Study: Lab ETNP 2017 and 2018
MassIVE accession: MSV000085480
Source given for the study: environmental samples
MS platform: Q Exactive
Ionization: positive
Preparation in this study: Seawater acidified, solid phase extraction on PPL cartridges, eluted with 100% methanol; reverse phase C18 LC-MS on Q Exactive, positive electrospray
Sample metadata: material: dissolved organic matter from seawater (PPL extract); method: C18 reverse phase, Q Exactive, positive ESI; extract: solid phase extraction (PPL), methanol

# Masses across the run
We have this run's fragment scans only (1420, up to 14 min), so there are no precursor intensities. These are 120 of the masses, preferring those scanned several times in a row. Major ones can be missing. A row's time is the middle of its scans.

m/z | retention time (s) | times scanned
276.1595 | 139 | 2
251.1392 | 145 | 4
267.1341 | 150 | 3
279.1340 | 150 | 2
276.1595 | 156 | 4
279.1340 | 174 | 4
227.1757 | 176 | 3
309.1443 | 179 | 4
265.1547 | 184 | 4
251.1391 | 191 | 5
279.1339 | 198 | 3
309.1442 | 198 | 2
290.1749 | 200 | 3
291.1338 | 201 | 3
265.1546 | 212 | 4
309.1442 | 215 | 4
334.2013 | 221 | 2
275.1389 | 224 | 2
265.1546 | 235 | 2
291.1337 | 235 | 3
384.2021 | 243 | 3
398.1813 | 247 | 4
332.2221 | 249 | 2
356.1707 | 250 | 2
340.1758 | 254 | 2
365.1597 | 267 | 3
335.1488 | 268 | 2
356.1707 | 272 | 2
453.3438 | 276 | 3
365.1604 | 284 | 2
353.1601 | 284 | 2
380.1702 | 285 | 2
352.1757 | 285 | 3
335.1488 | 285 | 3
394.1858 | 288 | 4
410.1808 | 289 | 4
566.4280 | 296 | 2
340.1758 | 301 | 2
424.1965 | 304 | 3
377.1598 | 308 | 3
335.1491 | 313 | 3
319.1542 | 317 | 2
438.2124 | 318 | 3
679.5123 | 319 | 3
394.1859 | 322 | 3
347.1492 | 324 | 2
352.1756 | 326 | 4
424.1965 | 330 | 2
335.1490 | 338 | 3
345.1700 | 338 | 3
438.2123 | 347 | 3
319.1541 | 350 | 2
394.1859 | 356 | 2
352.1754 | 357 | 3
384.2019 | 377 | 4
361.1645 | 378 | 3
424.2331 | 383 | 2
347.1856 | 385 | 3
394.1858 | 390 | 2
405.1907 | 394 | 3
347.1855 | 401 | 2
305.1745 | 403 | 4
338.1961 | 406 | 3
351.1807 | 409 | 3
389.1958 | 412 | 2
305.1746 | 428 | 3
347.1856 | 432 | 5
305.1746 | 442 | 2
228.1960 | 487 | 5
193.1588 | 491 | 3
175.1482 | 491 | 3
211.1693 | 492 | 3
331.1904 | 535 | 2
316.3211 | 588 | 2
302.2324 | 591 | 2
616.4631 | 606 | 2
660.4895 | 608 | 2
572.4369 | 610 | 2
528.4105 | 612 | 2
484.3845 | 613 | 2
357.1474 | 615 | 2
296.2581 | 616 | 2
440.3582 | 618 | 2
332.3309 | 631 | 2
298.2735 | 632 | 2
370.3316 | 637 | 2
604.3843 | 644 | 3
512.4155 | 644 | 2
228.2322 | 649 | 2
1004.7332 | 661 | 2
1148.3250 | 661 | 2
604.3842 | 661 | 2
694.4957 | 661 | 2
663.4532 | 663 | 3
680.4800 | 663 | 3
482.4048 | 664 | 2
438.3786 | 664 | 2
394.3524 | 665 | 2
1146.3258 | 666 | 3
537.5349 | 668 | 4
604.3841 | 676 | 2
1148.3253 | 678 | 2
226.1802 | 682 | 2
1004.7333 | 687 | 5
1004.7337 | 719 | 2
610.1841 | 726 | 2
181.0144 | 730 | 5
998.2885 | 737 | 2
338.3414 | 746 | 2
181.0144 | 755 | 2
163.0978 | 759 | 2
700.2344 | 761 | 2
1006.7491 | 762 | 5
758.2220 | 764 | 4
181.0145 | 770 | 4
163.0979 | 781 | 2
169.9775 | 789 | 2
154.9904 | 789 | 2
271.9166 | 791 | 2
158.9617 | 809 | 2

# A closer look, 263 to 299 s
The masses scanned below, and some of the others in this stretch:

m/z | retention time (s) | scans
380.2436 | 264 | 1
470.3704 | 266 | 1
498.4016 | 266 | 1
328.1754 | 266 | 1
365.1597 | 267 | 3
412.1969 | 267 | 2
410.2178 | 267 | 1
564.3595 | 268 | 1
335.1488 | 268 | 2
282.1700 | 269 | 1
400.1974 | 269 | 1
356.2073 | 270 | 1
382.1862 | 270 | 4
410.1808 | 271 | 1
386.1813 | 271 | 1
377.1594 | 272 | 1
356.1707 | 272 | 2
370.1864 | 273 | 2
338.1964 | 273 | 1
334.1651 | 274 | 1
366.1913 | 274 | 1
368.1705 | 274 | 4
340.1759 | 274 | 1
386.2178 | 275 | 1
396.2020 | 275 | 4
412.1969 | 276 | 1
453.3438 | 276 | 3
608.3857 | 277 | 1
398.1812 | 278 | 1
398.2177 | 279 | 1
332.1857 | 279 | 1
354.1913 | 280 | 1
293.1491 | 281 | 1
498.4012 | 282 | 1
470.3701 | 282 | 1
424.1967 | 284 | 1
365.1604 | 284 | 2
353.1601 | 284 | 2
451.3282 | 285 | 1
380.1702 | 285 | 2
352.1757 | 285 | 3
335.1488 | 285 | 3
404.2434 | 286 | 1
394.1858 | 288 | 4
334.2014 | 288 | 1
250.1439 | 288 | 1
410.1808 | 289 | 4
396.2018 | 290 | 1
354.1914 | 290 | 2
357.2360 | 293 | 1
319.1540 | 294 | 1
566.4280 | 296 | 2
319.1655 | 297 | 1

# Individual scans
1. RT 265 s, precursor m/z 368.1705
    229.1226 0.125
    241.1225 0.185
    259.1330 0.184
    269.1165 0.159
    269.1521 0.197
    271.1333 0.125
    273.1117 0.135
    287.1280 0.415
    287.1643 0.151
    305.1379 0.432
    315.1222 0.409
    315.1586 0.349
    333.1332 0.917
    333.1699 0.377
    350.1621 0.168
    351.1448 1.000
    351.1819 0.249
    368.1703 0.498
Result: Assigned product ions: 351.1448 C18H23O7+, 333.1332 C18H21O6+. Ion formula C18H26NO7+; adduct and structure open.

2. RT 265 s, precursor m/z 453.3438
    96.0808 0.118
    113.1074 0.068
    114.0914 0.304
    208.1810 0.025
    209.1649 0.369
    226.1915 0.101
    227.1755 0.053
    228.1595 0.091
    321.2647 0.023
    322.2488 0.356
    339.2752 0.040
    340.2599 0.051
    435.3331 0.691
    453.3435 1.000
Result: Assigned ions: 435.3331 C24H43N4O3+, 322.2488 C18H32N3O2+, 209.1649 C12H21N2O+, 114.0914 C6H12NO+. Ion formula C24H45N4O4+; adduct and structure open.

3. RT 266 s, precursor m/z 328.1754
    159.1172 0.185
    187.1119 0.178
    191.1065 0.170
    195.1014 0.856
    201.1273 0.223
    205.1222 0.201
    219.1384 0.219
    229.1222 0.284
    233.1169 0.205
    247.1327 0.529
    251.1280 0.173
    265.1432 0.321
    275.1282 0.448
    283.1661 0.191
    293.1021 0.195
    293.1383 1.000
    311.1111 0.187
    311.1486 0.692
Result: Assigned ions: 293.1383 C16H21O5+, 195.1014 C11H15O3+. C16H26NO6+; most likely C16H22O6 as [M+NH4]+. No structure assigned.

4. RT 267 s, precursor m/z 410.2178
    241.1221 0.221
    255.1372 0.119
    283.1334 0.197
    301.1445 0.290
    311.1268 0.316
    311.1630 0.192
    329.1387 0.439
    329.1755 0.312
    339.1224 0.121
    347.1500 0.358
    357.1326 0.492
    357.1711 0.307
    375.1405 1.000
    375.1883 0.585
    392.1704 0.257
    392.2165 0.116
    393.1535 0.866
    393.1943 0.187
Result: Fragments: 357.1711 C21H25O5+, 347.1500 C19H23O6+, 329.1755 C20H25O4+, 329.1387 C19H21O5+, 311.1268 C19H19O4+, 301.1445 C18H21O4+. C21H32NO7+; most likely C21H28O7 as [M+NH4]+. No structure assigned.

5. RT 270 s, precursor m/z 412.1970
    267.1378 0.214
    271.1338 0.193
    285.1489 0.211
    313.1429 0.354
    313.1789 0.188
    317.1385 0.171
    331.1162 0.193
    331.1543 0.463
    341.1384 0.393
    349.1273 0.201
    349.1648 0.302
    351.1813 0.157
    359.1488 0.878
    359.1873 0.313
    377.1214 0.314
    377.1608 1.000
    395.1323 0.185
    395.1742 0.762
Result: Fragment formulas: 377.1608 C20H25O7+, 359.1488 C20H23O6+, 349.1648 C19H25O6+, 341.1384 C20H21O5+, 331.1543 C19H23O5+, 313.1429 C19H21O4+. C20H30NO8+; most likely C20H26O8 as [M+NH4]+. No structure assigned.

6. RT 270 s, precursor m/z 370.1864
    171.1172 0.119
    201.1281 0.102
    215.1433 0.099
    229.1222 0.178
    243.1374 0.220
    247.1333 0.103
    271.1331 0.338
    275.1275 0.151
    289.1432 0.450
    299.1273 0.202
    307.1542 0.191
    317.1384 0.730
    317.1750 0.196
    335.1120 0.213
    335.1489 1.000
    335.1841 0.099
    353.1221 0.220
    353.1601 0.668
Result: Assigned product ions: 335.1489 C18H23O6+, 317.1384 C18H21O5+. C18H28NO7+; most likely C18H24O7 as [M+NH4]+. No structure assigned.

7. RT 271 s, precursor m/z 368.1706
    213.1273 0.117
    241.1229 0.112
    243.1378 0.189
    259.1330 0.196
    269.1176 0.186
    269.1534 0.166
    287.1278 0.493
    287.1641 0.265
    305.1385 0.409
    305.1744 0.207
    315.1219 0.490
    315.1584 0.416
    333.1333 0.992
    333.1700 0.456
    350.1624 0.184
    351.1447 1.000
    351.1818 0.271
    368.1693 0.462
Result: Assigned ions: 351.1447 C18H23O7+, 333.1333 C18H21O6+, 287.1278 C17H19O4+. C18H26NO7+; most likely C18H22O7 as [M+NH4]+. No structure assigned.

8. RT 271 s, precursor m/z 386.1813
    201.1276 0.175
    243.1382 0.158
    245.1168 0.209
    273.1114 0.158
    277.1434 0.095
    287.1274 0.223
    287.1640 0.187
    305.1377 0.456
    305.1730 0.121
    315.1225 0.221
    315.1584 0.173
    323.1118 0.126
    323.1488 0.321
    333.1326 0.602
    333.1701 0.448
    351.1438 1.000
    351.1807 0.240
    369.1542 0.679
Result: Fragments: 369.1542 C18H25O8+, 351.1438 C18H23O7+, 333.1326 C18H21O6+, 323.1488 C17H23O6+, 305.1377 C17H21O5+, 287.1274 C17H19O4+. C18H28NO8+; most likely C18H24O8 as [M+NH4]+. No structure assigned.

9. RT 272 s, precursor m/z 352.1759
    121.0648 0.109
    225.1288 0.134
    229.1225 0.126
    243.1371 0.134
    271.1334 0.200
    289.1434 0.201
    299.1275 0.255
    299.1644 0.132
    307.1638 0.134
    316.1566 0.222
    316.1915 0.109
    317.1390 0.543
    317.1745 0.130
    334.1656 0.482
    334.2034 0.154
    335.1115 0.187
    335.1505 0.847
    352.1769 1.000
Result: Fragments: 335.1505 C18H23O6+, 334.1656 C18H24NO5+, 317.1390 C18H21O5+, 299.1275 C18H19O4+. Ion formula C18H26NO6+; adduct and structure open.

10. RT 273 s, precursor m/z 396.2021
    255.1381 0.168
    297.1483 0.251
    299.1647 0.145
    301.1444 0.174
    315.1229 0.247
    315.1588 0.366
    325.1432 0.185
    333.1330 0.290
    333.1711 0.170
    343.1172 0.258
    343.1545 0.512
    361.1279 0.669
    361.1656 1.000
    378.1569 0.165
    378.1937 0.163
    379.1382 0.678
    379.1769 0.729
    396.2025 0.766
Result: Assigned product ions: 361.1656 C20H25O6+, 343.1545 C20H23O5+. C20H30NO7+; most likely C20H26O7 as [M+NH4]+. No structure assigned.

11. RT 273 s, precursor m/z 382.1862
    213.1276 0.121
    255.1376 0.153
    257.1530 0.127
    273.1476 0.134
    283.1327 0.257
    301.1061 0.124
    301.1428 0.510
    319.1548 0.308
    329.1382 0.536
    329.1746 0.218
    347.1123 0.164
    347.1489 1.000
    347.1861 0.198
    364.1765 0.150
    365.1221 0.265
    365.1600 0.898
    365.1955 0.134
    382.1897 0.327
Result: Fragment formulas: 365.1600 C19H25O7+, 347.1489 C19H23O6+. C19H28NO7+; most likely C19H24O7 as [M+NH4]+. No structure assigned.

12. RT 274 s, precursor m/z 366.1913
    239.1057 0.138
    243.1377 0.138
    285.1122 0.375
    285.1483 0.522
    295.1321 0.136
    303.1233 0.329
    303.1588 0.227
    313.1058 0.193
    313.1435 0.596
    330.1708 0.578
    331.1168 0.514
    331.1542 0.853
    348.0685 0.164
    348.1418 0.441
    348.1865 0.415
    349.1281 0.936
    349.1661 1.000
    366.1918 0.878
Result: Fragment formulas: 349.1661 C19H25O6+, 331.1542 C19H23O5+. Ion formula C19H28NO6+; adduct and structure open.

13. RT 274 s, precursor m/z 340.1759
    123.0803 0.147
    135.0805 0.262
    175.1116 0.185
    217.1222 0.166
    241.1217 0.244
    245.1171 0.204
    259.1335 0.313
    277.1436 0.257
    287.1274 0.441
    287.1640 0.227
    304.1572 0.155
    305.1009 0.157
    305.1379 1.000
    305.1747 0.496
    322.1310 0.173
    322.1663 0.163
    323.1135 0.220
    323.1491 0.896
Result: Peaks explained: 323.1491 C17H23O6+, 305.1379 C17H21O5+, 287.1274 C17H19O4+. C17H26NO6+; most likely C17H22O6 as [M+NH4]+. No structure assigned.

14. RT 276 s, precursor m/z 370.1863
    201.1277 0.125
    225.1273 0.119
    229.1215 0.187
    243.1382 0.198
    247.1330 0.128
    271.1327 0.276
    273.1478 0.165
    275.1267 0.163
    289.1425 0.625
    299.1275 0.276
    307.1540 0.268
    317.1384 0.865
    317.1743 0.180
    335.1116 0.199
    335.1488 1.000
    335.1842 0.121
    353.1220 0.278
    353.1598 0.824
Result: Assigned product ions: 335.1488 C18H23O6+, 317.1384 C18H21O5+. C18H28NO7+; most likely C18H24O7 as [M+NH4]+. No structure assigned.

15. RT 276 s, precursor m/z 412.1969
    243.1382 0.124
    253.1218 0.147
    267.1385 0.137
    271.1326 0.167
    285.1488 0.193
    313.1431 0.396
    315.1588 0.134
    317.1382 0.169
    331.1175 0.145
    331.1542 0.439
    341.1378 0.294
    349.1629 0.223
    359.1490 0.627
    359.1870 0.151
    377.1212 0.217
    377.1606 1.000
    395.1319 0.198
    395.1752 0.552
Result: Fragments: 377.1606 C20H25O7+, 359.1490 C20H23O6+. C20H30NO8+; most likely C20H26O8 as [M+NH4]+. No structure assigned.

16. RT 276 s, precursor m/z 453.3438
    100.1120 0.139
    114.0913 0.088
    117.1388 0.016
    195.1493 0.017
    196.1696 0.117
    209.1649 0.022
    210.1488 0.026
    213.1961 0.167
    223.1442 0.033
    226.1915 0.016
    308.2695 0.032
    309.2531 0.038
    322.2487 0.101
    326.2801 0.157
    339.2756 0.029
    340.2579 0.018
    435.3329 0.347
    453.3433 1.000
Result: Assigned ions: 435.3329 C24H43N4O3+, 326.2801 C18H36N3O2+, 213.1961 C12H25N2O+. C24H45N4O4+; most likely C24H44N4O4 as [M+H]+. No structure assigned. Likely class: Lactams.
Possible structures for C24H44N4O4 [M+H]+ (probability):
O=C1CCCCCNC(=O)CCCCCNC(=O)CCCCC(=O)NCCCCCCN1 (in silico): 0.09
O=C1CCCCC(=O)NCCCCCCNC(=O)CCCCC(=O)NCCCCCCN1: 0.08
O=C1CCCCCNC(=O)CCCCCNC(=O)CCCCCNC(=O)CCCCCN1: 0.06
not listed: 0.77

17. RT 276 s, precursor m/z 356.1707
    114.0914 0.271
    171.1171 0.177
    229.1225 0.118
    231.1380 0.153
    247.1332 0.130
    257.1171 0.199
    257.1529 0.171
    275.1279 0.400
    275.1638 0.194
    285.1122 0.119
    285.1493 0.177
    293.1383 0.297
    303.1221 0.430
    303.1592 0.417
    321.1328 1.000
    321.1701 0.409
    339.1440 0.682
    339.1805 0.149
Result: Fragments: 339.1440 C17H23O7+, 321.1328 C17H21O6+, 303.1221 C17H19O5+. Ion formula C17H26NO7+; adduct and structure open.

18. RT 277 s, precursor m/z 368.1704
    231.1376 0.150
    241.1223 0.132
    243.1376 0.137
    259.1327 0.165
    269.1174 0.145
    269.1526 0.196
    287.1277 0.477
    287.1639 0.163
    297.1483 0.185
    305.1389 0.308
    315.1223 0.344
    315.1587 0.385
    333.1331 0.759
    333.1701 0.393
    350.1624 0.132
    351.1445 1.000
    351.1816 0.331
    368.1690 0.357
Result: Fragment formulas: 351.1445 C18H23O7+, 333.1331 C18H21O6+, 287.1277 C17H19O4+. C18H26NO7+; most likely C18H22O7 as [M+NH4]+. No structure assigned.

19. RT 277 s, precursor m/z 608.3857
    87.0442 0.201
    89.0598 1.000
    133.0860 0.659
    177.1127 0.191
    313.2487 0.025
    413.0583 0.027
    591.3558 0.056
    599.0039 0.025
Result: Fragments: 177.1127 C8H17O4+, 133.0860 C6H13O3+, 89.0598 C4H9O2+, 87.0442 C4H7O2+. Formula C26H54O14, ion [M+NH4]+. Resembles HO-PEG13-OH (C(COCCOCCOCCOCCOCCOCCOCCOCCOCCOCCO)OCCOCCO) but not peak for peak; possibly an isomer.

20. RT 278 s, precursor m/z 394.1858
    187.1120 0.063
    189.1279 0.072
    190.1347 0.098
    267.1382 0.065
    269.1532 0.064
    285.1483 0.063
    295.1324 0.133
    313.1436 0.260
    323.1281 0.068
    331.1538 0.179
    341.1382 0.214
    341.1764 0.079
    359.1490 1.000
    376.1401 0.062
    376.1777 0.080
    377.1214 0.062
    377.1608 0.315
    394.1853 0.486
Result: Assigned ions: 377.1608 C20H25O7+, 359.1490 C20H23O6+, 313.1436 C19H21O4+. Ion formula C20H28NO7+; adduct and structure open.

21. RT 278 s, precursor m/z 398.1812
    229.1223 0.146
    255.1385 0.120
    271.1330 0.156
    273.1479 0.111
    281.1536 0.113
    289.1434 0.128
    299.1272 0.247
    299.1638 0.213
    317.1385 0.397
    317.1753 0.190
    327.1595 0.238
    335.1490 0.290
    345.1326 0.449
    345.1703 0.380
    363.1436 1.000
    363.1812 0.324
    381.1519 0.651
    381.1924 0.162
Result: Peaks explained: 363.1436 C19H23O7+, 345.1326 C19H21O6+, 335.1490 C18H23O6+, 317.1385 C18H21O5+, 299.1272 C18H19O4+, 271.1330 C17H19O3+. C19H28NO8+; most likely C19H24O8 as [M+NH4]+. No structure assigned.

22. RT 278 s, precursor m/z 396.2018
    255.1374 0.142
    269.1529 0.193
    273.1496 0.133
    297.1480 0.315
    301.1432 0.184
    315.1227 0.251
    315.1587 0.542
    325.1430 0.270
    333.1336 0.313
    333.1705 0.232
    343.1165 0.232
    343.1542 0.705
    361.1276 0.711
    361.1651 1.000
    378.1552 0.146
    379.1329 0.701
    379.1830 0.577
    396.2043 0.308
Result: Assigned product ions: 361.1651 C20H25O6+, 343.1542 C20H23O5+, 315.1587 C19H23O4+, 297.1480 C19H21O3+. C20H30NO7+; most likely C20H26O7 as [M+NH4]+. No structure assigned.

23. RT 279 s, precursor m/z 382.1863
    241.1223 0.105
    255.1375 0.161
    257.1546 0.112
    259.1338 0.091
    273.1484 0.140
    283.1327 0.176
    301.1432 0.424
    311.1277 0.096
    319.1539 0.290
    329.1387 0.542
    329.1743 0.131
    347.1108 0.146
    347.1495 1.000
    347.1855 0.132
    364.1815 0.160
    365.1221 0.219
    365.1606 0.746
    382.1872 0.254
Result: Fragments: 365.1606 C19H25O7+, 347.1495 C19H23O6+, 329.1387 C19H21O5+, 319.1539 C18H23O5+, 301.1432 C18H21O4+, 283.1327 C18H19O3+. C19H28NO7+; most likely C19H24O7 as [M+NH4]+. No structure assigned.

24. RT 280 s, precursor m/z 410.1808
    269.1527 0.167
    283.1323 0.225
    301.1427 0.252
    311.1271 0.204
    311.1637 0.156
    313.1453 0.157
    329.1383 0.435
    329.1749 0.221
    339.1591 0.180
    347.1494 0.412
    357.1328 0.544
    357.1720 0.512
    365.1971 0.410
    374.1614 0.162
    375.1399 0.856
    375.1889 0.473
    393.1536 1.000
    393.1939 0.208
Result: Peaks explained: 393.1536 C20H25O8+, 357.1328 C20H21O6+, 329.1383 C19H21O5+. C20H28NO8+; most likely C20H24O8 as [M+NH4]+. No structure assigned.

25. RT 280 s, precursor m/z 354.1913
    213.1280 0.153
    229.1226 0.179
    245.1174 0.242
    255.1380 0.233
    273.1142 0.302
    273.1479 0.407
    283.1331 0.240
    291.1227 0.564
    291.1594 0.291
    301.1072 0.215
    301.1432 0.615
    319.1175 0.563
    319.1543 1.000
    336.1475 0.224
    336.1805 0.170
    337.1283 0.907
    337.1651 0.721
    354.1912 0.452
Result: Fragment formulas: 337.1651 C18H25O6+, 319.1543 C18H23O5+. C18H28NO6+; most likely C18H24O6 as [M+NH4]+. No structure assigned.

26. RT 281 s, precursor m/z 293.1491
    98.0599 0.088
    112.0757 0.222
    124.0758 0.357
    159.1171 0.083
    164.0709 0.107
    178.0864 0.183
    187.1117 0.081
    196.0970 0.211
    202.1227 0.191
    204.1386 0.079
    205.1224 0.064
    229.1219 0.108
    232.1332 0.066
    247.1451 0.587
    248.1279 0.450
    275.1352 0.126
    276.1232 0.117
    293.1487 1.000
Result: C15H21N2O4+; most likely C15H20N2O4 as [M+H]+. No structure assigned.

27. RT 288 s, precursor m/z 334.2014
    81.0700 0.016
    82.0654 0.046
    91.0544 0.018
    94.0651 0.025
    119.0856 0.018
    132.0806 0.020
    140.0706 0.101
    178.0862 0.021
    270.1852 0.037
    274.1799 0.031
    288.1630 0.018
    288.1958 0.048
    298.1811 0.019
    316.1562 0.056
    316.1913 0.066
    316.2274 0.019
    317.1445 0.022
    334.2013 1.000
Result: Assigned ions: 316.1913 C19H26NO3+, 288.1958 C18H26NO2+, 140.0706 C7H10NO2+. Ion formula C19H28NO4+; adduct and structure open.

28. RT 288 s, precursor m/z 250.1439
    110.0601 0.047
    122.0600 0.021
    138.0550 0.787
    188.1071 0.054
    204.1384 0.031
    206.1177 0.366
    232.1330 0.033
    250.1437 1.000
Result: Peaks explained: 232.1330 C14H18NO2+, 206.1177 C12H16NO2+, 188.1071 C12H14NO+, 138.0550 C7H8NO2+, 110.0601 C6H8NO+. Ion formula C14H20NO3+; adduct and structure open.

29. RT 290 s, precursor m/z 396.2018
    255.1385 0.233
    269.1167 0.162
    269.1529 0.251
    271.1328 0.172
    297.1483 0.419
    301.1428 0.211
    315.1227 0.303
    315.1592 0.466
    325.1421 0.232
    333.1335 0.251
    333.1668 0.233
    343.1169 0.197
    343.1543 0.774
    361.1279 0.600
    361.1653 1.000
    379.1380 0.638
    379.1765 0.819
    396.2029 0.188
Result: Fragment formulas: 379.1765 C20H27O7+, 361.1653 C20H25O6+. C20H30NO7+; most likely C20H26O7 as [M+NH4]+. No structure assigned.

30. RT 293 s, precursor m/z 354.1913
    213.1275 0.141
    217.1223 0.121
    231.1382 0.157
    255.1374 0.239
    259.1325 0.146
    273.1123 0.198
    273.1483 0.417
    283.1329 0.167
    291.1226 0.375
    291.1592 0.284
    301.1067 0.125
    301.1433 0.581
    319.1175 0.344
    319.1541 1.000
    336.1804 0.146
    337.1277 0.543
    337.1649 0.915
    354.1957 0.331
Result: Fragment formulas: 337.1649 C18H25O6+, 319.1541 C18H23O5+, 301.1433 C18H21O4+, 291.1592 C17H23O4+, 291.1226 C16H19O5+, 273.1483 C17H21O3+. Ion formula C18H28NO6+; adduct and structure open.

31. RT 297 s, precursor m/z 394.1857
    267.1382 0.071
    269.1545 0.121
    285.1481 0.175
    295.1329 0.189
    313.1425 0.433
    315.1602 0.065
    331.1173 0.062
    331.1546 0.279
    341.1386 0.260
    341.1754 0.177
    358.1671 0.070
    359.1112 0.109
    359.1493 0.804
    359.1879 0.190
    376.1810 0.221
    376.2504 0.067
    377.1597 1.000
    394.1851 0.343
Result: Fragments: 377.1597 C20H25O7+, 359.1493 C20H23O6+. C20H28NO7+; most likely C20H24O7 as [M+NH4]+. No structure assigned.

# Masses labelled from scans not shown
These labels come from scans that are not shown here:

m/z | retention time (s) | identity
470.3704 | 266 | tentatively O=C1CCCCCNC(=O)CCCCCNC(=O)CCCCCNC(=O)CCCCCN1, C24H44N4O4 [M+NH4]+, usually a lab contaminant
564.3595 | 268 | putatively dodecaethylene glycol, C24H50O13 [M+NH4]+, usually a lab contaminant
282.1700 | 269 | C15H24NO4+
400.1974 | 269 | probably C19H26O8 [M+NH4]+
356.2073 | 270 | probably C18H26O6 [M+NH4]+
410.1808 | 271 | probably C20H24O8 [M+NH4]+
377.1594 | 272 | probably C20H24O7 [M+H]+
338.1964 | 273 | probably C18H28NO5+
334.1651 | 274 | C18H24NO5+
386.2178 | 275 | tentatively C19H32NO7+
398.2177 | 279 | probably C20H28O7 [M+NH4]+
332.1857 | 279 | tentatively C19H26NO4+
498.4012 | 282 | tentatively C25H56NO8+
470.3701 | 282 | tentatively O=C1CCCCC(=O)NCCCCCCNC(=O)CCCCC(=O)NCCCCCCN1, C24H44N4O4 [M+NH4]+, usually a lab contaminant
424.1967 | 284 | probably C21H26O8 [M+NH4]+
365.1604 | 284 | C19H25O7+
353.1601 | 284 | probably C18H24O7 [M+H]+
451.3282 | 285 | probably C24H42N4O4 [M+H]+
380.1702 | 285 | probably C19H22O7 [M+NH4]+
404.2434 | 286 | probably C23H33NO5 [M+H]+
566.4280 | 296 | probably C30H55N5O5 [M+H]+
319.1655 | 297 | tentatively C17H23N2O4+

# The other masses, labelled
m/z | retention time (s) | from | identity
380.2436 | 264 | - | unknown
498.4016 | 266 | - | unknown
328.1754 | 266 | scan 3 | probably C16H22O6 [M+NH4]+
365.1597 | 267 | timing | probably [M+H-H2O]+ of the molecule that gives 400.1974 (C19H26O8)
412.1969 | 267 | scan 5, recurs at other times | probably C20H26O8 [M+NH4]+ (perhaps background, or a peak's tail)
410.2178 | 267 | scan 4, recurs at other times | probably C21H28O7 [M+NH4]+ (perhaps background, or a peak's tail)
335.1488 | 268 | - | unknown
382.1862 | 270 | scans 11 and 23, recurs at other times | probably C19H24O7 [M+NH4]+ (perhaps background, or a peak's tail)
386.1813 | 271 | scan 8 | probably C18H24O8 [M+NH4]+
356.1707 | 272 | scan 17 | C17H26NO7+
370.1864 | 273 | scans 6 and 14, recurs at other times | probably C18H24O7 [M+NH4]+ (perhaps background, or a peak's tail)
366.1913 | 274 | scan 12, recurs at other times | C19H28NO6+ (perhaps background, or a peak's tail)
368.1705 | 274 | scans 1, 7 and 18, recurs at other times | probably C18H22O7 [M+NH4]+ (perhaps background, or a peak's tail)
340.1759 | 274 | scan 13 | probably C17H22O6 [M+NH4]+
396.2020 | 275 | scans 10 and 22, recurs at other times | probably C20H26O7 [M+NH4]+ (perhaps background, or a peak's tail)
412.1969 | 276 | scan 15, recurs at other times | probably C20H26O8 [M+NH4]+ (perhaps background, or a peak's tail)
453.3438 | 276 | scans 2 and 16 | probably C24H44N4O4 [M+H]+
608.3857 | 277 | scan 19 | tentatively HO-PEG13-OH or an isomer, C26H54O14 [M+NH4]+, usually a lab contaminant
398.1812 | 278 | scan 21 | probably C19H24O8 [M+NH4]+
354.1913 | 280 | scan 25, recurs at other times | probably C18H24O6 [M+NH4]+ (perhaps background, or a peak's tail)
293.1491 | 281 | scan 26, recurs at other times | probably C15H20N2O4 [M+H]+ (perhaps background, or a peak's tail)
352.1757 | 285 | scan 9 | C18H26NO6+
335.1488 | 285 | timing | probably [M+H-H2O]+ of the molecule that gives 353.1601 (C18H24O7)
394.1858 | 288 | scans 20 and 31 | probably C20H24O7 [M+NH4]+
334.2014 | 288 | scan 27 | C19H28NO4+
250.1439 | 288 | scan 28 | C14H20NO3+
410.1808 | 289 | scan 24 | probably C20H24O8 [M+NH4]+
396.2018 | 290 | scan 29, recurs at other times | probably C20H26O7 [M+NH4]+ (perhaps background, or a peak's tail)
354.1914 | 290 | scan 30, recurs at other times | C18H28NO6+ (perhaps background, or a peak's tail)
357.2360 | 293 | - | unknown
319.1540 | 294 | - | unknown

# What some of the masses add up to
- At 269 s, 2 masses probably come from one molecule, C19H26O8: 400.1974 [M+NH4]+ and 365.1597 [M+H-H2O]+.
- At 284 s, 2 masses probably come from one molecule, C18H24O7: 353.1601 [M+H]+ and 335.1488 [M+H-H2O]+.